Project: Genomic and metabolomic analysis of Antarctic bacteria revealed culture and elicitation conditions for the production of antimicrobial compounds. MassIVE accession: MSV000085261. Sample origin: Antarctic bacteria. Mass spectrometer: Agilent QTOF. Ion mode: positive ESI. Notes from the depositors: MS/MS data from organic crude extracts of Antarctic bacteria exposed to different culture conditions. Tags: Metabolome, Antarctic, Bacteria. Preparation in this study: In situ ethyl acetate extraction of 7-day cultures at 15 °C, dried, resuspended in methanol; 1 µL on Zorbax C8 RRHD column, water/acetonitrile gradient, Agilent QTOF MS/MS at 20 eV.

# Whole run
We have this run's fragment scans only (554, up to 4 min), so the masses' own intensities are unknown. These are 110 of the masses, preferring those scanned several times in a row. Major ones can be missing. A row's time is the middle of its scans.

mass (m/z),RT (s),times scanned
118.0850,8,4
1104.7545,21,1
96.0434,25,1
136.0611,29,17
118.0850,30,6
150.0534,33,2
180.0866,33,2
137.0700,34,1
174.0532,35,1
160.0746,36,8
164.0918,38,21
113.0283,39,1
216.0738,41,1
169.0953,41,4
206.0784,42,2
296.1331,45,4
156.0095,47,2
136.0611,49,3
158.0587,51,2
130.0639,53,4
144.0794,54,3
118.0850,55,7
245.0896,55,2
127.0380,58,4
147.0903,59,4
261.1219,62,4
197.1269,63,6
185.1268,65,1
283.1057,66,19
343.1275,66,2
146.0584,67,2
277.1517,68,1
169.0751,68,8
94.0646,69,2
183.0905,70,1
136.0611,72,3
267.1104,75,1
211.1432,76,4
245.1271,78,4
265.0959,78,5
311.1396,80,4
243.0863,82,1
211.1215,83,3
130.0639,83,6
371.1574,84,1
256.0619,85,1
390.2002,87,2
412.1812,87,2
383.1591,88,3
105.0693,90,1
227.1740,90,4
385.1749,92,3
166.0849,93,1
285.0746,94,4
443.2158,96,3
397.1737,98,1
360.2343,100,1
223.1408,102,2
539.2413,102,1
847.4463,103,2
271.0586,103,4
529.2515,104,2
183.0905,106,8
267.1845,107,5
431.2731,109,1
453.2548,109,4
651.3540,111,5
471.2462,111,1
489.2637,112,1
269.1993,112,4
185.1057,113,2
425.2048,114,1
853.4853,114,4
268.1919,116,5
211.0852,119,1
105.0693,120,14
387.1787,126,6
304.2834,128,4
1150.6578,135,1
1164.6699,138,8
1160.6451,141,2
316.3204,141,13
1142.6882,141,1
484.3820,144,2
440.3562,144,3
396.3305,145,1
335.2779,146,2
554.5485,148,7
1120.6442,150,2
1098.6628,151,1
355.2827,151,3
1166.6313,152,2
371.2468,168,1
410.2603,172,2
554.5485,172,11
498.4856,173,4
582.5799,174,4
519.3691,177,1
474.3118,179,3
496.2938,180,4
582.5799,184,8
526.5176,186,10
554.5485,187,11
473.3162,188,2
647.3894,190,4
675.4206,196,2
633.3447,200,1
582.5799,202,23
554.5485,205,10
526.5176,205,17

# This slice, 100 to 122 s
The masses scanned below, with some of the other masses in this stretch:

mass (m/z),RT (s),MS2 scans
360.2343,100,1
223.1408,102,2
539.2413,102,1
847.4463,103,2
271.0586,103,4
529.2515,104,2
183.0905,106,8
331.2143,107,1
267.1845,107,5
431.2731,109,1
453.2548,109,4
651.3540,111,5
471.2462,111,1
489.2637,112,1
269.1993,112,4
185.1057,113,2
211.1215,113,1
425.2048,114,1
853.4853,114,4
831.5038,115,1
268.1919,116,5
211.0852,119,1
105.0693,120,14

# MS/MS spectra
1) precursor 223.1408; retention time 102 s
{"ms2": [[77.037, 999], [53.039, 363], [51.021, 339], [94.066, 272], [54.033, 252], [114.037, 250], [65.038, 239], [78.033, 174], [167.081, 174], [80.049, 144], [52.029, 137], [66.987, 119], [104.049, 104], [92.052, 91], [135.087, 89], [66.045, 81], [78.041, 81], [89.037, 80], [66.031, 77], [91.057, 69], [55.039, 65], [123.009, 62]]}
Ion formula probably C12H19N2O2+. A better scan would help confirm this.
Peak assignments:
- m/z 51.021 C4H3+
- m/z 53.039 C4H5+
- m/z 54.033 C3H4N+
- m/z 65.038 C5H5+
- m/z 77.037 C6H5+
- m/z 78.033 C5H4N+
- m/z 80.049 C5H6N+
- m/z 89.037 C7H5+
- m/z 94.066 C6H8N+
- m/z 104.049 C7H6N+
- m/z 167.081 C8H11N2O2+ (C4H8 lost)

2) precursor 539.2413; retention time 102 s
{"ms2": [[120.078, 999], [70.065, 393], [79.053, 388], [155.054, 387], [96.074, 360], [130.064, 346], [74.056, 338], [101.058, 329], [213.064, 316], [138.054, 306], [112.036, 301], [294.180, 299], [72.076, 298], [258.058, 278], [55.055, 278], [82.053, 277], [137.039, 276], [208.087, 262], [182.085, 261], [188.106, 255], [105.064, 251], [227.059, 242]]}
Fragments with one fitting formula: 105.064 C3H9N2O2+, 70.065 C4H8N+, 55.055 C4H7+.

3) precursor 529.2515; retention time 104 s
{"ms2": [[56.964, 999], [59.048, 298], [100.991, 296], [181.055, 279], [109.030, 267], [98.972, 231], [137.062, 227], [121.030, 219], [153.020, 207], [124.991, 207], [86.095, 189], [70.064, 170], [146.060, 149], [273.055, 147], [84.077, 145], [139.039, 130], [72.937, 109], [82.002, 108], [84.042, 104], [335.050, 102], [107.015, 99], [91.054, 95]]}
Fragments with one fitting formula: 91.054 C7H7+, 86.095 C5H12N+, 70.064 C4H8N+, 59.048 C3H7O+.

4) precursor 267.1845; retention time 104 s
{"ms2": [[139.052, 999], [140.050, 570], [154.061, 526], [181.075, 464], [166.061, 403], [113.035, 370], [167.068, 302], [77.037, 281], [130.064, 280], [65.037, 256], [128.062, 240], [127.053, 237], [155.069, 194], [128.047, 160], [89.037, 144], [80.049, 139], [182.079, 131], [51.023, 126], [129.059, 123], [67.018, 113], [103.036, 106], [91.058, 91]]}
Reads as calcium adduct ion (CaC14H29NO+).

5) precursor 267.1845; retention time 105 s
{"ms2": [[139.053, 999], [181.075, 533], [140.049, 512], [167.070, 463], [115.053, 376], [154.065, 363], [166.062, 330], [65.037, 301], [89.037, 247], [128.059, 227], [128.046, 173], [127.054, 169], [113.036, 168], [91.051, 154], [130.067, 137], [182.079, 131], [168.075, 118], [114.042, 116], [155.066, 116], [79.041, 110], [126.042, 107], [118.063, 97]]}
Reads as calcium adduct ion (CaC14H29NO+).

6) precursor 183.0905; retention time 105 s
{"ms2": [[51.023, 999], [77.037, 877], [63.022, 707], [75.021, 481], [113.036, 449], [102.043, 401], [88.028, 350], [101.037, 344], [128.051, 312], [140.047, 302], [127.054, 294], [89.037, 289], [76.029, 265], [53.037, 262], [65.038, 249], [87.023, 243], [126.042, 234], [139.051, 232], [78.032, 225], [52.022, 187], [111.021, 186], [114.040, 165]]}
C12H11N2+; most likely C12H10N2 as [M+H]+. No structure assigned. A better scan would help confirm this.
Peak assignments:
- m/z 51.023 C4H3+
- m/z 63.022 C5H3+
- m/z 65.038 C5H5+
- m/z 77.037 C6H5+
- m/z 89.037 C7H5+ (C5H6N2 lost)
- m/z 127.054 C10H7+ (C2H4N2 lost)
- m/z 128.051 C9H6N+ (C3H5N lost)
Structure candidates for C12H10N2 [M+H]+, most likely first:
- 5,10-dihydrophenazine, c1ccc2c(c1)Nc1ccccc1N2: 0.18
- 9H-carbazol-3-amine, Nc1ccc2[nH]c3ccccc3c2c1: 0.04
- other: 0.78

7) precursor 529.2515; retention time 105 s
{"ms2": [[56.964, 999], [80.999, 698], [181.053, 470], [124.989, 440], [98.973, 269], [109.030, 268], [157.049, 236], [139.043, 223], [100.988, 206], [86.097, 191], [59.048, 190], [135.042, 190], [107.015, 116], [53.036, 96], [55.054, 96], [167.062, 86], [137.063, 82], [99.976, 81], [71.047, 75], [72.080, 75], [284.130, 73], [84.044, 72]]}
Fragments with one fitting formula: 86.097 C5H12N+, 72.080 C4H10N+, 59.048 C3H7O+, 55.054 C4H7+.

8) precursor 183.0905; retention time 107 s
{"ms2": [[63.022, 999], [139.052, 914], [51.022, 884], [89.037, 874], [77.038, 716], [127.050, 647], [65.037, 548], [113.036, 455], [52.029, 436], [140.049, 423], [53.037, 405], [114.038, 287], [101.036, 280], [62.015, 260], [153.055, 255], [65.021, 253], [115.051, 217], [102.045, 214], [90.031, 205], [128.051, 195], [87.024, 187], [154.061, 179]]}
The ion is C12H11N2+. A better scan would help confirm this. Some main peaks are unassigned, so the spectrum may be mixed.

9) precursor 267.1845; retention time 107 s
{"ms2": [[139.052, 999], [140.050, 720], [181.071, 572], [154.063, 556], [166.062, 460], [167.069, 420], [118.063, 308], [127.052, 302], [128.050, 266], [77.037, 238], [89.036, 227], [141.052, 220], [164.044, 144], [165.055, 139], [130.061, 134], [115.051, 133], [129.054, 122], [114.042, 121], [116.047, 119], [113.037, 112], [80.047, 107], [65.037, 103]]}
Reads as calcium adduct ion (CaC14H29NO+).

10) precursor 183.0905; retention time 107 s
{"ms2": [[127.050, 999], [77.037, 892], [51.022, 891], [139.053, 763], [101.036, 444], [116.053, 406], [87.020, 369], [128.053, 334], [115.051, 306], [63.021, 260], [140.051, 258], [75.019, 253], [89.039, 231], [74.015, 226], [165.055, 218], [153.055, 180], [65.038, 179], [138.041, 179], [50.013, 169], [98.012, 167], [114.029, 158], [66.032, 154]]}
C12H11N2+; most likely C12H10N2 as [M+H]+. No structure assigned.
Peak assignments:
- m/z 51.022 C4H3+
- m/z 63.021 C5H3+
- m/z 65.038 C5H5+
- m/z 66.032 C4H4N+
- m/z 77.037 C6H5+
- m/z 89.039 C7H5+ (C5H6N2 lost)
- m/z 139.053 C11H7+ (CH4N2 lost)
- m/z 140.051 C10H6N+ (C2H5N lost)
Structure candidates for C12H10N2 [M+H]+, most likely first:
- 5,10-dihydrophenazine, c1ccc2c(c1)Nc1ccccc1N2: 0.10
- other: 0.90

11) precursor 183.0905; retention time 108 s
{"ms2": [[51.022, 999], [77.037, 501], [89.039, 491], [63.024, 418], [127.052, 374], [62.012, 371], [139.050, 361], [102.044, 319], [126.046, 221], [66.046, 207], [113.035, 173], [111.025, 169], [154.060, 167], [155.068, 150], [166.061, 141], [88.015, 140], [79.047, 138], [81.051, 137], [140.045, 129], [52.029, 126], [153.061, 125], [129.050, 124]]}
C12H11N2+; most likely C12H10N2 as [M+H]+. No structure assigned. A better scan would help confirm this.
Peak assignments:
- m/z 51.022 C4H3+
- m/z 63.024 C5H3+
- m/z 77.037 C6H5+
- m/z 89.039 C7H5+ (C5H6N2 lost)
- m/z 127.052 C10H7+ (C2H4N2 lost)
Structure candidates for C12H10N2 [M+H]+, most likely first:
- 5,10-dihydrophenazine, c1ccc2c(c1)Nc1ccccc1N2: 0.07
- 9H-carbazol-3-amine, Nc1ccc2[nH]c3ccccc3c2c1: 0.05
- other: 0.88

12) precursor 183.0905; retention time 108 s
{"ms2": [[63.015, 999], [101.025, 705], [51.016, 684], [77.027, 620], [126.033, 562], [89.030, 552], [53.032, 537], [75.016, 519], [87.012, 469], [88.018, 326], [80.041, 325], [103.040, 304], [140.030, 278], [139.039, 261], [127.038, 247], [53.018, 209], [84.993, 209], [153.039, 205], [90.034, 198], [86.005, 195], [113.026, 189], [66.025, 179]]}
The ion is C12H11N2+. A better scan would help confirm this. Some main peaks are unassigned, so the spectrum may be mixed.

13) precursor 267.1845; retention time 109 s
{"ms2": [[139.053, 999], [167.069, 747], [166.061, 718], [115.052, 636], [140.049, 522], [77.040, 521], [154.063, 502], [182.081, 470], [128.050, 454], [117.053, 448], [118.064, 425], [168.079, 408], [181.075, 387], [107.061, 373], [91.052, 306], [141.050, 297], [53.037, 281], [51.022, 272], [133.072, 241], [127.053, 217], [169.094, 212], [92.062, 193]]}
Reads as calcium adduct ion (CaC14H29NO+).

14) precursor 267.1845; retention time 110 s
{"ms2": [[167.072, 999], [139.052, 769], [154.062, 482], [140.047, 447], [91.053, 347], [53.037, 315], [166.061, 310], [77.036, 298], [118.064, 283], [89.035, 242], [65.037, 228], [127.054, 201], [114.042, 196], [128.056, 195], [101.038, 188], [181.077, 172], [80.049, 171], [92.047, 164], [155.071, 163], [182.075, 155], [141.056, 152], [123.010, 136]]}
Reads as calcium adduct ion (CaC14H29NO+).

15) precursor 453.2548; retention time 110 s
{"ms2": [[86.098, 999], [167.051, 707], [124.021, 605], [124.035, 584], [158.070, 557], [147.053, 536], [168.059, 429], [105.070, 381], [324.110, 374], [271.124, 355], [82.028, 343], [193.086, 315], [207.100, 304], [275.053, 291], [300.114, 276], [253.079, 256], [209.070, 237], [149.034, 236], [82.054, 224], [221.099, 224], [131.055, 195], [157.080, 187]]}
The ion is C21H38N2NaO7+. Another ion of the same compound would help confirm this.

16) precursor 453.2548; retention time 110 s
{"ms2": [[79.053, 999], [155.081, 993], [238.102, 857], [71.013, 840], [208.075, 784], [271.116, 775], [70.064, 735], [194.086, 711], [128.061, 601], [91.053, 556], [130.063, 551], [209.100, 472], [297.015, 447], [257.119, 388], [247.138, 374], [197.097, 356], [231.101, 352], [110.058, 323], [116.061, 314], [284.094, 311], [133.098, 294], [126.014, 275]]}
Fragments with one fitting formula: 71.013 C3H3O2+, 70.064 C4H8N+.

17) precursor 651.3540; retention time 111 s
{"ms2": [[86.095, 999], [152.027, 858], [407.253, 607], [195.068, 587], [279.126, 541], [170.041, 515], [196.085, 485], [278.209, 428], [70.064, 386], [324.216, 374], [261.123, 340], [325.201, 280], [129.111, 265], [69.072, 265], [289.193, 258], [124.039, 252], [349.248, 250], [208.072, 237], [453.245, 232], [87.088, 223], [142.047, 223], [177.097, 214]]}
Fragments with one fitting formula: 86.095 C5H12N+, 70.064 C4H8N+.

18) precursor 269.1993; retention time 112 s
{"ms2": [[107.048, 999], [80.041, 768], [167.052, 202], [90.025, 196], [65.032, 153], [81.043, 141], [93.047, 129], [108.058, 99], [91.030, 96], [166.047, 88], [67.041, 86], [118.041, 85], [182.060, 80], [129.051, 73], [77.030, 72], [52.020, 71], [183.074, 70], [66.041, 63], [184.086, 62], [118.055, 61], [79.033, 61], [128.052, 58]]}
The ion is C18H25N2+. A better scan would help confirm this. Some main peaks are unassigned, so the spectrum may be mixed.

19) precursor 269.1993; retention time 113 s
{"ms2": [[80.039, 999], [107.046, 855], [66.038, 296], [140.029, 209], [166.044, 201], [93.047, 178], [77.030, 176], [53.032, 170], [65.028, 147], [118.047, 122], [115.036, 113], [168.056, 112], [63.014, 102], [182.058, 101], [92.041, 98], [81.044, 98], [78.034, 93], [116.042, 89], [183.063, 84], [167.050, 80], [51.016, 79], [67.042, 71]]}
The ion is C18H25N2+. A better scan would help confirm this. Some main peaks are unassigned, so the spectrum may be mixed.

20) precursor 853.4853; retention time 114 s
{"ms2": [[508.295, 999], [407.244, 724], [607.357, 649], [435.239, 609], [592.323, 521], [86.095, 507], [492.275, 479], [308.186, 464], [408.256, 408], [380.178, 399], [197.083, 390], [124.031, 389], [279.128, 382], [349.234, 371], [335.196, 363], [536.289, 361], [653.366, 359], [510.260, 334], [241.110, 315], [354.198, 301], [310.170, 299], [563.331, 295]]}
Fragments with one fitting formula: 86.095 C5H12N+.

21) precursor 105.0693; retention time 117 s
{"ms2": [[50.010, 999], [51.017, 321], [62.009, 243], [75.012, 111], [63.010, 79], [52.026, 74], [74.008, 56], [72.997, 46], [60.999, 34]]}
The ion is C8H9+. Some main peaks are unassigned, so the spectrum may be mixed.

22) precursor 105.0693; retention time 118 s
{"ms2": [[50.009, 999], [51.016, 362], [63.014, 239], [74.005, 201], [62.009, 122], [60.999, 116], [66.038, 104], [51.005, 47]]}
The ion is C8H9+. Some main peaks are unassigned, so the spectrum may be mixed.

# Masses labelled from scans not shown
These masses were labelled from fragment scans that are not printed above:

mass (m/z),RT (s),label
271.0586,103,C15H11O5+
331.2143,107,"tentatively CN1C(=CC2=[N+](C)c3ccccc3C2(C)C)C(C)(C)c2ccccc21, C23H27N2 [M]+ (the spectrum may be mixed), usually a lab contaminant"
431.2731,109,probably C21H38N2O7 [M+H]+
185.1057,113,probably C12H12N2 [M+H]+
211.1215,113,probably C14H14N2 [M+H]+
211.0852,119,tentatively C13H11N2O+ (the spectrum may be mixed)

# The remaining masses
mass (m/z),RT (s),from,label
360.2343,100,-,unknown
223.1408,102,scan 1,tentatively C12H19N2O2+
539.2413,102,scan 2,unknown
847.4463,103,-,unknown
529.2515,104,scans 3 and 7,unknown
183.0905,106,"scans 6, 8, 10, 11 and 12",probably C12H10N2 [M+H]+
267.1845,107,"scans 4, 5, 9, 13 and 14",probably a calcium adduct ion
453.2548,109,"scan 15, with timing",probably [M+Na]+ of the molecule that gives 431.2731 (C21H38N2O7)
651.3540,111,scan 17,unknown
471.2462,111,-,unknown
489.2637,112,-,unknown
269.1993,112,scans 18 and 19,probably C18H25N2+ (the spectrum may be mixed)
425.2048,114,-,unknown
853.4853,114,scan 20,unknown
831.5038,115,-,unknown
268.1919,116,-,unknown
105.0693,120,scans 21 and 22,probably C8H9+ (the spectrum may be mixed)

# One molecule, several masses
- At 109 s, 2 masses probably come from one molecule, C21H38N2O7: 431.2731 [M+H]+ and 453.2548 [M+Na]+.